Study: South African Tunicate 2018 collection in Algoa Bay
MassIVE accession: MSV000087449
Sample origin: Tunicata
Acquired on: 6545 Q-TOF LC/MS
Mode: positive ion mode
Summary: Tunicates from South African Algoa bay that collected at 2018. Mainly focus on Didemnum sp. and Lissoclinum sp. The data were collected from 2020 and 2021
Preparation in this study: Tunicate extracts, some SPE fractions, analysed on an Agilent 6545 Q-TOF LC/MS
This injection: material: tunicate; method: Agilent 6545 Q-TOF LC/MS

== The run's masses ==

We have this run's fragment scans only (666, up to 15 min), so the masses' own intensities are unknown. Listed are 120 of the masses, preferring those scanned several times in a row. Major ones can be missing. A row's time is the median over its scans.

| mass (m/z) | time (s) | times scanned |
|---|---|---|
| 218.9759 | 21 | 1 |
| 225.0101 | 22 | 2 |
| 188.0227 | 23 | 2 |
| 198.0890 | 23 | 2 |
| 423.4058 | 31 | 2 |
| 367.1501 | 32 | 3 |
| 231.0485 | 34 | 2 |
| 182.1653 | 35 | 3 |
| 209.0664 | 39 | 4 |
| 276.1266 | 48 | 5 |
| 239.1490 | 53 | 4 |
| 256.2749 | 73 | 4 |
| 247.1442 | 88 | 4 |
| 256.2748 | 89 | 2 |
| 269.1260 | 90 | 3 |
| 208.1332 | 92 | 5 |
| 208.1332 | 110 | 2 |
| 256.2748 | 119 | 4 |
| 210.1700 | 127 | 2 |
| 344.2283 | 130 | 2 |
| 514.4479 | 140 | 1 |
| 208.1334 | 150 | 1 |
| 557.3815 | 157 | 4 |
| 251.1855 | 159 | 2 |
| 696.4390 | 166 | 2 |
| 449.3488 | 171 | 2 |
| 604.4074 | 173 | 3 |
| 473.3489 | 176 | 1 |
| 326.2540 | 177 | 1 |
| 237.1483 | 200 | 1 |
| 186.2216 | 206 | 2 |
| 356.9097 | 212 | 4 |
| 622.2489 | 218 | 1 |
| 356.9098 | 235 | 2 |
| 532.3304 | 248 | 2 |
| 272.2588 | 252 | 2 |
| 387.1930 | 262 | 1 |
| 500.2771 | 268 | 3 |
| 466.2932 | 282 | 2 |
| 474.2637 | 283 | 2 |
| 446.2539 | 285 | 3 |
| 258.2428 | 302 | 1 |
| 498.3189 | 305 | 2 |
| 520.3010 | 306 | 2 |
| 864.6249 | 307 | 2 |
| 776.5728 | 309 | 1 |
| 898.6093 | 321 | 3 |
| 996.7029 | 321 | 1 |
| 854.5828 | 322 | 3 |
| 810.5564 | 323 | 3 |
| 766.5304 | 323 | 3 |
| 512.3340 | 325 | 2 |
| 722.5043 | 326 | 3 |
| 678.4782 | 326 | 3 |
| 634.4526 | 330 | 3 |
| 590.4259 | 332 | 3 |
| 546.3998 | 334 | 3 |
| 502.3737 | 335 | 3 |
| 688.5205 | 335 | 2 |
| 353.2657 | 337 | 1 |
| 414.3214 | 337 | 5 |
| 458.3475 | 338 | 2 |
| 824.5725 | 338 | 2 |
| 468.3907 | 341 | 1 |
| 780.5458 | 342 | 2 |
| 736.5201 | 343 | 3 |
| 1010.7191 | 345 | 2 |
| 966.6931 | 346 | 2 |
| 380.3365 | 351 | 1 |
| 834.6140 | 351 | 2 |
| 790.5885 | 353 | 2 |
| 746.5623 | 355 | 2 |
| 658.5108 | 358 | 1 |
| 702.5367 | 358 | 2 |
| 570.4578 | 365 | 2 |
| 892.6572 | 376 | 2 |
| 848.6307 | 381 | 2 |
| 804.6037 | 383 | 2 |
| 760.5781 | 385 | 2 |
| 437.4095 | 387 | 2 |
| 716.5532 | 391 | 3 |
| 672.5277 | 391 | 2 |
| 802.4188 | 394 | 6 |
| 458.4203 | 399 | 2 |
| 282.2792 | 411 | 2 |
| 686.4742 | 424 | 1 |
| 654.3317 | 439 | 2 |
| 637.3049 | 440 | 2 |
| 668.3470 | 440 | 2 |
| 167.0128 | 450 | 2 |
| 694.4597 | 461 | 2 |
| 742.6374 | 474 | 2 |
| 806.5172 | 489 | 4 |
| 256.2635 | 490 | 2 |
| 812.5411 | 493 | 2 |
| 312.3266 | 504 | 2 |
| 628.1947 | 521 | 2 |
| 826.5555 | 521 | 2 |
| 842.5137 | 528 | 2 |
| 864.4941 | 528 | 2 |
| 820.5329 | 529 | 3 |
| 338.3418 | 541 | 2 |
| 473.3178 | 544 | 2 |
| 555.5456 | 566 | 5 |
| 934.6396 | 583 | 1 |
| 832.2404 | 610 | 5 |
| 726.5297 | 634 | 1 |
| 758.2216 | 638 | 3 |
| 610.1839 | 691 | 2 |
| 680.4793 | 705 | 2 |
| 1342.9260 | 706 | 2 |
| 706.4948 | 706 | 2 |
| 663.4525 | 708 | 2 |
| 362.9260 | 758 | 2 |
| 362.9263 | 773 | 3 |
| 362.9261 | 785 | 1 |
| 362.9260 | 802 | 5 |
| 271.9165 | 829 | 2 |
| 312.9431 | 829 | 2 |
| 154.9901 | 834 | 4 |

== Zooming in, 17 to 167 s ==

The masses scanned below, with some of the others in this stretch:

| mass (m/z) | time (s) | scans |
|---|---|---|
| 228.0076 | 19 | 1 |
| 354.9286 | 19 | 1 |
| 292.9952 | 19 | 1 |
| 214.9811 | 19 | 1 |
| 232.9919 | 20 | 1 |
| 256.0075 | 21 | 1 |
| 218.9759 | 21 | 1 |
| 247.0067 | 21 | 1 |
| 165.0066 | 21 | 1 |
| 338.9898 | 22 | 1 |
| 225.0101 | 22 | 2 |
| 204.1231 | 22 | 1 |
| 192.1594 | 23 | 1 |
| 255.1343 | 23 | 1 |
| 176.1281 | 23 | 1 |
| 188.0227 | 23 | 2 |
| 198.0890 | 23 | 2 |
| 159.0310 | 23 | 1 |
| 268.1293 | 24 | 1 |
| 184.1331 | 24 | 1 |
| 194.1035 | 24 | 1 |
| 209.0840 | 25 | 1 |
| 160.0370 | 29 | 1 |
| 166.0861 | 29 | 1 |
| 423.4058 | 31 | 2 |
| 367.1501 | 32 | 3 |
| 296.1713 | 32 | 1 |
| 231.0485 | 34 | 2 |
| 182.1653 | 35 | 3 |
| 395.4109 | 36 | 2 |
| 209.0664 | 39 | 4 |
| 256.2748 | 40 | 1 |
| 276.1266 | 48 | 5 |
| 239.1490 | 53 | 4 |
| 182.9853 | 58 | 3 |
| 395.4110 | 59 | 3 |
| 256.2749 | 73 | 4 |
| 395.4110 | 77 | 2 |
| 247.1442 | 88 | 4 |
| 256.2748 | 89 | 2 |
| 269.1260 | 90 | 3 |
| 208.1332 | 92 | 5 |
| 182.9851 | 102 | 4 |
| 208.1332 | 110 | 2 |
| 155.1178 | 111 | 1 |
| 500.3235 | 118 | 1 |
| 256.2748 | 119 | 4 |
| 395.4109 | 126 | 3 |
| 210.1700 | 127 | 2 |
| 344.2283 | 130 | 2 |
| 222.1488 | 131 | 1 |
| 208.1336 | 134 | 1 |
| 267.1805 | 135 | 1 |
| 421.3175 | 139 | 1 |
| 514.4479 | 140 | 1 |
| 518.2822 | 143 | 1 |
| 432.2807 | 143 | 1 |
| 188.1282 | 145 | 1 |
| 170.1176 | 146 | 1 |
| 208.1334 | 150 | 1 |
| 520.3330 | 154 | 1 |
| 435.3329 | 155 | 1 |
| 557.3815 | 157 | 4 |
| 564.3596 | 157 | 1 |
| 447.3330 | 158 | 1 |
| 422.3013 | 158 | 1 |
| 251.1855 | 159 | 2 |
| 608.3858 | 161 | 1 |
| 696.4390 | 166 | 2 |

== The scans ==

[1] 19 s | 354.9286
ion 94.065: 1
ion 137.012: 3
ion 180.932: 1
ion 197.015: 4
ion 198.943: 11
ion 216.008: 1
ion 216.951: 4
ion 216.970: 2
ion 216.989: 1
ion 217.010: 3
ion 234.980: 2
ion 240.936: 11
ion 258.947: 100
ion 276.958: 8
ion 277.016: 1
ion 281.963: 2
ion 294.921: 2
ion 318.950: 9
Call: Likely inorganic or metal-containing ion.

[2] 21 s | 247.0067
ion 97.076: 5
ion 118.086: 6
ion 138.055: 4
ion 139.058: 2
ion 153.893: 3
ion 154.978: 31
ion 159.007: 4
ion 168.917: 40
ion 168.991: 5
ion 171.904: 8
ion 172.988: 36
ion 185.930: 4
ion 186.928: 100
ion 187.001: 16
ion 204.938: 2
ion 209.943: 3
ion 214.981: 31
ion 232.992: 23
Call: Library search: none. Formula: undetermined. Neutral losses: CH4O to 214.981.

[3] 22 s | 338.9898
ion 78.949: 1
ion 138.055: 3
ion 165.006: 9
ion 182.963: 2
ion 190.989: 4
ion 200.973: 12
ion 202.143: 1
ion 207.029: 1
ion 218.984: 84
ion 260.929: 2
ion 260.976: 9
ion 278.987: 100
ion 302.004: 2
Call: Likely inorganic or metal-containing ion.

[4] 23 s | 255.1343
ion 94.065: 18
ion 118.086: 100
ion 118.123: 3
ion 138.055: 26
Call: Best ion formula, uncertain: C12H19N2O4+.
Peak assignments: 94.065: C6H8N+ | 118.086: C5H12NO2+ | 138.055: C7H8NO2+

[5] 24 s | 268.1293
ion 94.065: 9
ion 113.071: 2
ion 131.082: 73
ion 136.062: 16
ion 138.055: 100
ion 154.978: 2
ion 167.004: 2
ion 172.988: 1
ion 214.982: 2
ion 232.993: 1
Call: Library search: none. Ranked ion formulas (unconfirmed): C12H18N3O4+ 0.68. The first would be C12H17N3O4 as [M+H]+. Assuming C12H18N3O4+: assigned product ions: 138.055 C7H8NO2+, 131.082 C5H11N2O2+, 94.065 C6H8N+.

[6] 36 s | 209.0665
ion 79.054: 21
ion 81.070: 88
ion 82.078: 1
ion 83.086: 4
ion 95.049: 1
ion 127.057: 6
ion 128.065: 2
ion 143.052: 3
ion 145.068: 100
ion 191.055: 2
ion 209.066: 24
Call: Ion C8H17O2S2+, likely [M+H]+ of C8H16O2S2; structure open.
Peak assignments: 79.054: C6H7+ | 81.070: C6H9+ | 83.086: C6H11+ | 127.057: C7H11S+ | 145.068: C7H13OS+ (loss of CH4OS) | 209.066: precursor

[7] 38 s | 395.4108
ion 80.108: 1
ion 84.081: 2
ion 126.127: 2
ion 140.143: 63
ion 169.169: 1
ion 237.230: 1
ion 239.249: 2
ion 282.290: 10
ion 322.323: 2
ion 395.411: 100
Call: [M+H]+ of C24H50N4, probably HALS: 61260-55-7, CC1(C)CC(NCCCCCCNC2CC(C)(C)NC(C)(C)C2)CC(C)(C)N1.
Peak assignments: 140.143: C9H18N+ (piece *C1CC(C)(C)NC(C)(C)C1) | 282.290: C17H36N3+ | 395.411: precursor
Possible structures for C24H50N4 [M+H]+ (probability): HALS: 61260-55-7, CC1(C)CC(NCCCCCCNC2CC(C)(C)NC(C)(C)C2)CC(C)(C)N1, p=0.74 | CC1NC(C)(C)CC(NCCCCCCNC2CC(C)(C)NC(C)C2C)C1C, p=0.05 | not listed, p=0.21

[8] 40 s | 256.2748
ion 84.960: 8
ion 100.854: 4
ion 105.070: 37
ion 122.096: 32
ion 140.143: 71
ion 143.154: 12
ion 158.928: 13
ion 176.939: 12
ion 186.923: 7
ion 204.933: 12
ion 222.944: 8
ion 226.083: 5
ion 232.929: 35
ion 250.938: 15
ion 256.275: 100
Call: Ion C15H34N3+, likely [M+H]+ of C15H33N3; structure open.
Peak assignments: 105.070: C8H9+ | 122.096: C8H12N+ | 140.143: C9H18N+ | 143.154: C8H19N2+ | 256.275: precursor

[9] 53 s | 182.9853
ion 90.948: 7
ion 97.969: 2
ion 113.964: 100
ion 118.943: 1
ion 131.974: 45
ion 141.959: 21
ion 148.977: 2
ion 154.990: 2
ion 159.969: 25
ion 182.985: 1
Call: Likely inorganic or metal-containing ion.

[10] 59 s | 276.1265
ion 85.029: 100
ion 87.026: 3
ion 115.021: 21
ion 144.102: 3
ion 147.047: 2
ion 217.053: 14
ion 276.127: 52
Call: Best ion formula, uncertain: C12H22NO4S+.
Peak assignments: 85.029: C4H5O2+ | 115.021: C5H7OS+ | 217.053: C9H13O4S+ (loss of C3H9N) | 276.127: precursor

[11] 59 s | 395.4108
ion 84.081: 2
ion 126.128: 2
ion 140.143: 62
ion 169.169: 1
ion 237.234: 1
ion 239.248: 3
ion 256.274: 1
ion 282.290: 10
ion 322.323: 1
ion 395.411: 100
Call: [M+H]+ of C24H50N4, probably HALS: 61260-55-7, CC1(C)CC(NCCCCCCNC2CC(C)(C)NC(C)(C)C2)CC(C)(C)N1.
Peak assignments: 140.143: C9H18N+ (piece *C1CC(C)(C)NC(C)(C)C1) | 239.248: C15H31N2+ (piece *CCCCCCNC1CC(C)(C)NC(C)(C)C1) | 282.290: C17H36N3+ | 395.411: precursor
Possible structures for C24H50N4 [M+H]+ (probability): HALS: 61260-55-7, CC1(C)CC(NCCCCCCNC2CC(C)(C)NC(C)(C)C2)CC(C)(C)N1, p=0.74 | CC1NC(C)(C)CC(NCCCCCCNC2CC(C)(C)NC(C)C2C)C1C, p=0.05 | not listed, p=0.21

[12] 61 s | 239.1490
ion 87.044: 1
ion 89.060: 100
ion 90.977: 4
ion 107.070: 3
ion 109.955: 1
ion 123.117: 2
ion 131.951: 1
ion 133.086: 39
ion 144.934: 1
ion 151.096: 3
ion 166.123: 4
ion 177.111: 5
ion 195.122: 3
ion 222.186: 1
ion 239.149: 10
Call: [M+H]+ of C10H22O6, probably pentaethylene glycol, OCCOCCOCCOCCOCCO. Likely class: Organooxygen compounds.
Peak assignments: 89.060: C4H9O2+ (piece *CCOCCO) | 133.086: C6H13O3+ (piece *CCOCCOCCO) | 177.111: C8H17O4+ (piece *CCOCCOCCOCCO) | 239.149: precursor
Possible structures for C10H22O6 [M+H]+ (probability): pentaethylene glycol, OCCOCCOCCOCCOCCO, p=0.89 | not listed, p=0.11

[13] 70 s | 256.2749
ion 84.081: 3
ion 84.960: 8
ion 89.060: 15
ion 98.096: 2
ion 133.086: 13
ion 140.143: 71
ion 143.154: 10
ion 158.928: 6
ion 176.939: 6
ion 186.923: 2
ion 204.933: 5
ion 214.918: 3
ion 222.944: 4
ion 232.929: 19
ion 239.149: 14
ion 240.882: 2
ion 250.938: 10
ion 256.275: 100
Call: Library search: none. Formula: undetermined. By mass alone: 143.154 C8H19N2+, 140.143 C9H18N+.

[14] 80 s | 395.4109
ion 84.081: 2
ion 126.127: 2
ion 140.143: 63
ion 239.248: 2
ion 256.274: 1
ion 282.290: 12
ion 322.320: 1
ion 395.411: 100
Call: [M+H]+ of C24H50N4, probably HALS: 61260-55-7, CC1(C)CC(NCCCCCCNC2CC(C)(C)NC(C)(C)C2)CC(C)(C)N1.
Peak assignments: 140.143: C9H18N+ (piece *C1CC(C)(C)NC(C)(C)C1) | 282.290: C17H36N3+ | 395.411: precursor
Possible structures for C24H50N4 [M+H]+ (probability): HALS: 61260-55-7, CC1(C)CC(NCCCCCCNC2CC(C)(C)NC(C)(C)C2)CC(C)(C)N1, p=0.74 | CC1NC(C)(C)CC(NCCCCCCNC2CC(C)(C)NC(C)C2C)C1C, p=0.05 | not listed, p=0.21

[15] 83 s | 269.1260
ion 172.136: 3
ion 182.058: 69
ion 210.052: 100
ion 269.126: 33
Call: Ion C14H18N2NaO2+, likely [M+Na]+ of C14H18N2O2; structure open.
Peak assignments: 182.058: C10H9NNaO+ (loss of C4H9NO) | 210.052: C11H9NNaO2+ (loss of C3H9N) | 269.126: precursor
Possible structures for C14H18N2O2 [M+Na]+ (probability): Quinterenol, CC(C)NCC(O)c1ccc(O)c2ncccc12, p=0.14 | not listed, p=0.86

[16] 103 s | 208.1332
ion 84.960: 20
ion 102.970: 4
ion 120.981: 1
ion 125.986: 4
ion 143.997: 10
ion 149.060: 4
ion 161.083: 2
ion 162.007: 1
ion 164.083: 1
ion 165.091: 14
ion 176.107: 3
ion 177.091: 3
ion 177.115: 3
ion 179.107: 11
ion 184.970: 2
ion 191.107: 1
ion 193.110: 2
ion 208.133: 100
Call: Composition C12H18NO2+; not identified further. Likely class: Tetrahydroisoquinolines.
Peak assignments: 149.060: C9H9O2+ (loss of C3H9N) | 165.091: C10H13O2+ (loss of C2H5N) | 176.107: C11H14NO+ (loss of CH4O) | 177.091: C11H13O2+ (loss of CH5N) | 179.107: C11H15O2+ (loss of CH3N) | 191.107: C12H15O2+ (loss of NH3) | 193.110: C11H15NO2+• | 208.133: precursor

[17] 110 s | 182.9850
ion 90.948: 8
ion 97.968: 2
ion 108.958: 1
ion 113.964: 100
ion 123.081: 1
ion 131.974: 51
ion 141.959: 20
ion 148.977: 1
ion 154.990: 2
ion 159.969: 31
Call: Likely inorganic or metal-containing ion.

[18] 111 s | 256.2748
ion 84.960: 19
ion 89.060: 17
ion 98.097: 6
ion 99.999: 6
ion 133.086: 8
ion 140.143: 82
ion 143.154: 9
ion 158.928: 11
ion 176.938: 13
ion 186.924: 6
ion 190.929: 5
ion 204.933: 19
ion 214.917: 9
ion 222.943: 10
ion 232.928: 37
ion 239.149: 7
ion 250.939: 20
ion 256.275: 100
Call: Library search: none. Formula: undetermined. By mass alone: 143.154 C8H19N2+, 140.143 C9H18N+, 98.097 C6H12N+.

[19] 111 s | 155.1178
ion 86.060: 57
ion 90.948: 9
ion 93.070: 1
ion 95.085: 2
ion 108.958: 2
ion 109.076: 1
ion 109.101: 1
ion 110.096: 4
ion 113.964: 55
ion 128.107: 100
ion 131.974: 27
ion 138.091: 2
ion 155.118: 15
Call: Ion C8H15N2O+, likely [M+H]+ of C8H14N2O; structure open.
Peak assignments: 86.060: C4H8NO+ (loss of C4H7N) | 110.096: C7H12N+ (loss of CH3NO) | 128.107: C7H14NO+ (loss of HCN) | 155.118: precursor
Possible structures for C8H14N2O [M+H]+ (probability): 4-propan-2-ylmorpholine-3-carbonitrile, CC(C)N1CCOCC1C#N, p=0.14 | 2-methyl-2-morpholin-4-ylpropanenitrile, CC(C)(C#N)N1CCOCC1, p=0.03 | not listed, p=0.83

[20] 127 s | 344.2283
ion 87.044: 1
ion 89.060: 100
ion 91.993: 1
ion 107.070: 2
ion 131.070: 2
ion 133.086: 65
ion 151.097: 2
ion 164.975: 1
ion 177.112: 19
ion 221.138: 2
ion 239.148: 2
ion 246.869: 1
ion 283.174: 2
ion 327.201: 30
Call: Best structure, with high confidence: heptaethylene glycol, OCCOCCOCCOCCOCCOCCOCCO (C14H30O8, [M+NH4]+). Likely class: Organooxygen compounds.
Peak assignments: 89.060: C4H9O2+ (piece *CCOCCO) | 133.086: C6H13O3+ (piece *CCOCCOCCO) | 177.112: C8H17O4+ (piece *CCOCCOCCOCCO) | 327.201: C14H31O8+ (loss of NH3)
Possible structures for C14H30O8 [M+NH4]+ (probability): heptaethylene glycol, OCCOCCOCCOCCOCCOCCOCCO, p=0.96 | not listed, p=0.04

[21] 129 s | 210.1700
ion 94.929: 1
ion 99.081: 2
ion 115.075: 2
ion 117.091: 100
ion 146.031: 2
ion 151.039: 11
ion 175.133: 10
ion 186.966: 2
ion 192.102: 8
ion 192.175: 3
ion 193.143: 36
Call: Ion C9H24NO4+, likely [M+NH4]+ of C9H20O4; structure open. Likely class: Organooxygen compounds.
Peak assignments: 117.091: C6H13O2+ | 175.133: C9H19O3+ (loss of H2O + NH3) | 193.143: C9H21O4+ (loss of NH3)
Possible structures for C9H20O4 [M+NH4]+ (probability): 1-[2-(2-hydroxypropoxy)propoxy]propan-2-ol, CC(O)COCC(C)OCC(C)O, p=0.12 | 3-[3-(3-hydroxypropoxy)propoxy]propan-1-ol, OCCCOCCCOCCCO, p=0.08 | not listed, p=0.80

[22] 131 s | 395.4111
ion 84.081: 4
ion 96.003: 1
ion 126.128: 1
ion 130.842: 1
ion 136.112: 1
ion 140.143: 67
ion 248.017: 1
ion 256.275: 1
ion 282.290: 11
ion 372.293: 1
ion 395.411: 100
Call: [M+H]+ of C24H50N4, probably HALS: 61260-55-7, CC1(C)CC(NCCCCCCNC2CC(C)(C)NC(C)(C)C2)CC(C)(C)N1.
Peak assignments: 84.081: C5H10N+ tetrahydropyridinium (piperidine type) | 140.143: C9H18N+ (piece *C1CC(C)(C)NC(C)(C)C1) | 282.290: C17H36N3+ | 395.411: precursor
Possible structures for C24H50N4 [M+H]+ (probability): HALS: 61260-55-7, CC1(C)CC(NCCCCCCNC2CC(C)(C)NC(C)(C)C2)CC(C)(C)N1, p=0.74 | CC1NC(C)(C)CC(NCCCCCCNC2CC(C)(C)NC(C)C2C)C1C, p=0.05 | not listed, p=0.21

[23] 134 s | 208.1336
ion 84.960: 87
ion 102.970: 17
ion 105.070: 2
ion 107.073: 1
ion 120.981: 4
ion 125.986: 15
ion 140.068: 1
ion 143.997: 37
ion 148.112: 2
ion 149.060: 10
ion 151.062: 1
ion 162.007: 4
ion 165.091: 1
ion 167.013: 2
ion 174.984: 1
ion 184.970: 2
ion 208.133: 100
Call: Best ion formula, uncertain: C12H18NO2+. Much of the strong signal is not assigned to this ion.

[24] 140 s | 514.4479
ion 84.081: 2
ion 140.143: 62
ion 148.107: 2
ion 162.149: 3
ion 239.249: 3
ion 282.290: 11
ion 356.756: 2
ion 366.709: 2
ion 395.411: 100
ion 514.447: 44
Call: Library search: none. Ranked ion formulas (unconfirmed): C30H60NO5+ 0.65. By mass alone: 140.143 C9H18N+.

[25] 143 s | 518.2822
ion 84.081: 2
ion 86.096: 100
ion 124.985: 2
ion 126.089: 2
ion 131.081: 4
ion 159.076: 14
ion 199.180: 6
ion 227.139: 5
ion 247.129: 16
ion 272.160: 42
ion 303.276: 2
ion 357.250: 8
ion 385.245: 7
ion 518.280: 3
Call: Ion C22H40N5O9+, likely [M+H]+ of C22H39N5O9; structure open.
Peak assignments: 86.096: C5H12N+ | 159.076: C6H11N2O3+ | 199.180: C11H23N2O+ | 227.139: C11H19N2O3+ | 247.129: C10H19N2O5+ | 272.160: C12H22N3O4+ | 357.250: C17H33N4O4+ | 518.280: precursor

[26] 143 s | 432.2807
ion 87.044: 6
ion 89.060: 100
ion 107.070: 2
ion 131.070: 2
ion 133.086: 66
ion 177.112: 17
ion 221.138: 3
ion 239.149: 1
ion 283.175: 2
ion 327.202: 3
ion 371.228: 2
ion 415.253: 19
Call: [M+NH4]+ of C18H38O10, probably Nonaethylene glycol, OCCOCCOCCOCCOCCOCCOCCOCCOCCO. Likely class: Organooxygen compounds.
Peak assignments: 87.044: C4H7O2+ | 89.060: C4H9O2+ (piece *CCOCCO) | 133.086: C6H13O3+ (piece *CCOCCOCCO) | 177.112: C8H17O4+ (piece *CCOCCOCCOCCO) | 415.253: C18H39O10+ (loss of NH3)
Possible structures for C18H38O10 [M+NH4]+ (probability): Nonaethylene glycol, OCCOCCOCCOCCOCCOCCOCCOCCOCCO, p=0.88 | not listed, p=0.12

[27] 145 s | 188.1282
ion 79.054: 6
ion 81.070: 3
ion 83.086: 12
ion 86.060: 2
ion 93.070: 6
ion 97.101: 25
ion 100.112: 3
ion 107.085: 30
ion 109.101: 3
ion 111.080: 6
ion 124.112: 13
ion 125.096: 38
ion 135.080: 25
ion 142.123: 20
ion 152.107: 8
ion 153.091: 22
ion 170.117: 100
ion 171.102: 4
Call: [M+H]+ of C9H17NO3; best candidate, uncertain: 9-amino-9-oxononanoic acid, NC(=O)CCCCCCCC(=O)O. Likely class: Fatty Acyls.
Peak assignments: 79.054: C6H7+ | 83.086: C6H11+ | 93.070: C7H9+ | 97.101: C7H13+ (loss of C2H5NO3) | 107.085: C8H11+ | 111.080: C7H11O+ (loss of C2H7NO2) | 124.112: C8H14N+ (loss of CH2O2 + H2O) | 125.096: C8H13O+ (loss of CH5NO2) | 135.080: C9H11O+ (loss of 2 H2O + NH3) | 142.123: C8H16NO+ (loss of CH2O2) | 152.107: C9H14NO+ (loss of 2 H2O) | 153.091: C9H13O2+ (loss of H2O + NH3) | 170.117: C9H16NO2+ (loss of H2O) | 171.102: C9H15O3+ (loss of NH3)
Possible structures for C9H17NO3 [M+H]+ (probability): 9-amino-9-oxononanoic acid, NC(=O)CCCCCCCC(=O)O, p=0.53 | 8-amino-7-oxononanoic acid, CC(N)C(=O)CCCCCC(=O)O, p=0.07 | 8-amino-2-methyl-8-oxooctanoic acid, CC(CCCCCC(N)=O)C(=O)O, p=0.05 | not listed, p=0.35

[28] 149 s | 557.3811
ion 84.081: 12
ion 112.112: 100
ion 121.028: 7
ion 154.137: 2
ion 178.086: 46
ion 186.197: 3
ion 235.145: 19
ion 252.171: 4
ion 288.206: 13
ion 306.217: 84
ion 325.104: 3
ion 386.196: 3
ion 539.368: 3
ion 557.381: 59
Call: Ion C30H49N6O4+, likely [M+H]+ of C30H48N6O4; structure open. Likely class: Benzene and substituted derivatives.
Peak assignments: 84.081: C5H10N+ | 112.112: C7H14N+ | 121.028: C7H5O2+ | 178.086: C10H12NO2+ | 235.145: C13H19N2O2+ | 252.171: C13H22N3O2+ | 288.206: C17H26N3O+ | 306.217: C17H28N3O2+ | 557.381: precursor
Possible structures for C30H48N6O4 [M+H]+ (probability): O=C(NCCCNCCCNCCCCNCCCNCCCNC(=O)c1ccccc1O)c1ccccc1O (in silico), p=0.15 | O=C(NCCCNCCCNCCCCNCCCNCCCNC(=O)c1ccc(O)cc1)c1ccc(O)cc1 (in silico), p=0.05 | not listed, p=0.80

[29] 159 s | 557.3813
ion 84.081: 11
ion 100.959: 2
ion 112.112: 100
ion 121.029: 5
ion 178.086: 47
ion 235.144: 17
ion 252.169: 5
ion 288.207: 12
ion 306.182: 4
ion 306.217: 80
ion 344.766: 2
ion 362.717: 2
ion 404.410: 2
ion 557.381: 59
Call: Ion C30H49N6O4+, likely [M+H]+ of C30H48N6O4; structure open. Likely class: Benzene and substituted derivatives.
Peak assignments: 84.081: C5H10N+ | 112.112: C7H14N+ | 121.029: C7H5O2+ | 178.086: C10H12NO2+ | 235.144: C13H19N2O2+ | 288.207: C17H26N3O+ | 306.217: C17H28N3O2+ | 557.381: precursor
Possible structures for C30H48N6O4 [M+H]+ (probability): O=C(NCCCNCCCNCCCCNCCCNCCCNC(=O)c1ccccc1O)c1ccccc1O (in silico), p=0.15 | O=C(NCCCNCCCNCCCCNCCCNCCCNC(=O)c1ccc(O)cc1)c1ccc(O)cc1 (in silico), p=0.05 | not listed, p=0.80

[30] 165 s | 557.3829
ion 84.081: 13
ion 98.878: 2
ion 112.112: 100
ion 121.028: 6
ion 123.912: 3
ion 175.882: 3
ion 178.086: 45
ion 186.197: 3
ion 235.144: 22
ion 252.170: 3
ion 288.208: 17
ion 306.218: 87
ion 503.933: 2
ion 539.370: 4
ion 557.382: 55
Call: Ion C30H49N6O4+, likely [M+H]+ of C30H48N6O4; structure open. Likely class: Benzene and substituted derivatives.
Peak assignments: 84.081: C5H10N+ | 112.112: C7H14N+ | 121.028: C7H5O2+ | 178.086: C10H12NO2+ | 235.144: C13H19N2O2+ | 288.208: C17H26N3O+ | 306.218: C17H28N3O2+ | 557.382: precursor
Possible structures for C30H48N6O4 [M+H]+ (probability): O=C(NCCCNCCCNCCCCNCCCNCCCNC(=O)c1ccccc1O)c1ccccc1O (in silico), p=0.15 | O=C(NCCCNCCCNCCCCNCCCNCCCNC(=O)c1ccc(O)cc1)c1ccc(O)cc1 (in silico), p=0.05 | not listed, p=0.80

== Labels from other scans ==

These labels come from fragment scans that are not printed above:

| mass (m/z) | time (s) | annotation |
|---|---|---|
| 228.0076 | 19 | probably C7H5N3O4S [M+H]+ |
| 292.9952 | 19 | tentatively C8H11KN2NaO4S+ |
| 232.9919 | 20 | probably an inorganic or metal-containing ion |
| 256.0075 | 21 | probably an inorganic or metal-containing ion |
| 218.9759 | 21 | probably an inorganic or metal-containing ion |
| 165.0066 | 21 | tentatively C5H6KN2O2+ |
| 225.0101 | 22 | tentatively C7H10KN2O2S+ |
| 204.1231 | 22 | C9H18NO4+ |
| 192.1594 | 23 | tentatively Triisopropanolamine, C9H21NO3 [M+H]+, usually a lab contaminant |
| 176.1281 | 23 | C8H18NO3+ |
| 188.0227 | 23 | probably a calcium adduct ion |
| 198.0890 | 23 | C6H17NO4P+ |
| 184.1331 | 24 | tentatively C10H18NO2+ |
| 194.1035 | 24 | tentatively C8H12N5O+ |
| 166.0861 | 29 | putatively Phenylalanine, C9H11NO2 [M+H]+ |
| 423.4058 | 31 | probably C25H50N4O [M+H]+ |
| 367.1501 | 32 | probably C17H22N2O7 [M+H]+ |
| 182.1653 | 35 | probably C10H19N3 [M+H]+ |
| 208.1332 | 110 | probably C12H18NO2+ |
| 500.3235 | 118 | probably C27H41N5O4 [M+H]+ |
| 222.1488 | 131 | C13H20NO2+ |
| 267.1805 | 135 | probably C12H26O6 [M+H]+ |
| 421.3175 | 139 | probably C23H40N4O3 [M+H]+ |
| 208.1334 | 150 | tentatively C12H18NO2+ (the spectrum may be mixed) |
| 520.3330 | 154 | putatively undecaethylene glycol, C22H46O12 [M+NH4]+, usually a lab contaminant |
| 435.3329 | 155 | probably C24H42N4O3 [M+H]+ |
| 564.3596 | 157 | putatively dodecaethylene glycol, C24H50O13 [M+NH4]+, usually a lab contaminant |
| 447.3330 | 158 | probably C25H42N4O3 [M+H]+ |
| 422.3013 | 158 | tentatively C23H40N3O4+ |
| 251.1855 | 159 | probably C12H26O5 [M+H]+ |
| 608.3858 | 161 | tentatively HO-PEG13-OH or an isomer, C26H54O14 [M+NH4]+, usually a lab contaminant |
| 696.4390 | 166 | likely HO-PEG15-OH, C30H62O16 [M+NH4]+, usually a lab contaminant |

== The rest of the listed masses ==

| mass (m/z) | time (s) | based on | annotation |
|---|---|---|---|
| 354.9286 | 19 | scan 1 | probably an inorganic or metal-containing ion |
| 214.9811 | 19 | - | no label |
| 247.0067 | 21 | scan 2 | no label |
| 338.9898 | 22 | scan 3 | probably an inorganic or metal-containing ion |
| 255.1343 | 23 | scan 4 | tentatively C12H19N2O4+ |
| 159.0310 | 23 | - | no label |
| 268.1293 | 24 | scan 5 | no label |
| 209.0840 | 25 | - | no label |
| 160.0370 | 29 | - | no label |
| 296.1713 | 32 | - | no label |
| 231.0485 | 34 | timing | probably [M+Na]+ of the molecule that gives 209.0664 (C8H16O2S2) |
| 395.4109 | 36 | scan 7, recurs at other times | likely HALS: 61260-55-7, C24H50N4 [M+H]+, usually a lab contaminant (perhaps background, or a peak's tail) |
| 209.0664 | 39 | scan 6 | probably C8H16O2S2 [M+H]+ |
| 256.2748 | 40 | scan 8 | probably C15H33N3 [M+H]+ |
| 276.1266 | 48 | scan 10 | tentatively C12H22NO4S+ |
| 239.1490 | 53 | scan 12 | likely pentaethylene glycol, C10H22O6 [M+H]+, usually a lab contaminant |
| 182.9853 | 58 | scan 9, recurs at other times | probably an inorganic or metal-containing ion (perhaps background, or a peak's tail) |
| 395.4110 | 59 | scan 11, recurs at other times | likely HALS: 61260-55-7, C24H50N4 [M+H]+, usually a lab contaminant (perhaps background, or a peak's tail) |
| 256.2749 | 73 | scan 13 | no label |
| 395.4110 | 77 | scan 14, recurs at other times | likely HALS: 61260-55-7, C24H50N4 [M+H]+, usually a lab contaminant (perhaps background, or a peak's tail) |
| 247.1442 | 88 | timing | probably [M+H]+ of the molecule that gives 269.1260 (C14H18N2O2) |
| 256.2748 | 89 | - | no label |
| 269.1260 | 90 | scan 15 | probably C14H18N2O2 [M+Na]+ |
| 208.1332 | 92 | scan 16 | C12H18NO2+ |
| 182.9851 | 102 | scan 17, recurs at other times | probably an inorganic or metal-containing ion (perhaps background, or a peak's tail) |
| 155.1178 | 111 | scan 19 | probably C8H14N2O [M+H]+ |
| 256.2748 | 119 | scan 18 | no label |
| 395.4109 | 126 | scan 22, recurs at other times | likely HALS: 61260-55-7, C24H50N4 [M+H]+, usually a lab contaminant (perhaps background, or a peak's tail) |
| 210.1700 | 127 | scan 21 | probably C9H20O4 [M+NH4]+ |
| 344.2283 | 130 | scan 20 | heptaethylene glycol, C14H30O8 [M+NH4]+, usually a lab contaminant |
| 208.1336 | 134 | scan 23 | tentatively C12H18NO2+ (the spectrum may be mixed) |
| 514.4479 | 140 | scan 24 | no label |
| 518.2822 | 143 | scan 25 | probably C22H39N5O9 [M+H]+ |
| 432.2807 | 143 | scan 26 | likely Nonaethylene glycol, C18H38O10 [M+NH4]+, usually a lab contaminant |
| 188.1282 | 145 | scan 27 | tentatively 9-amino-9-oxononanoic acid, C9H17NO3 [M+H]+ |
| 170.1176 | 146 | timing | probably [M+H-H2O]+ of the molecule that gives 188.1282 (tentatively 9-amino-9-oxononanoic acid) |
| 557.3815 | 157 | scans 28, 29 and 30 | probably C30H48N6O4 [M+H]+ |

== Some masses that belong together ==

- At 39 s, 2 masses probably come from one molecule, C8H16O2S2: 209.0664 [M+H]+ and 231.0485 [M+Na]+.
- At 90 s, 2 masses probably come from one molecule, C14H18N2O2: 269.1260 [M+Na]+ and 247.1442 [M+H]+.
- At 145 s, 2 masses probably come from one molecule, tentatively 9-amino-9-oxononanoic acid (C9H17NO3): 188.1282 [M+H]+ and 170.1176 [M+H-H2O]+.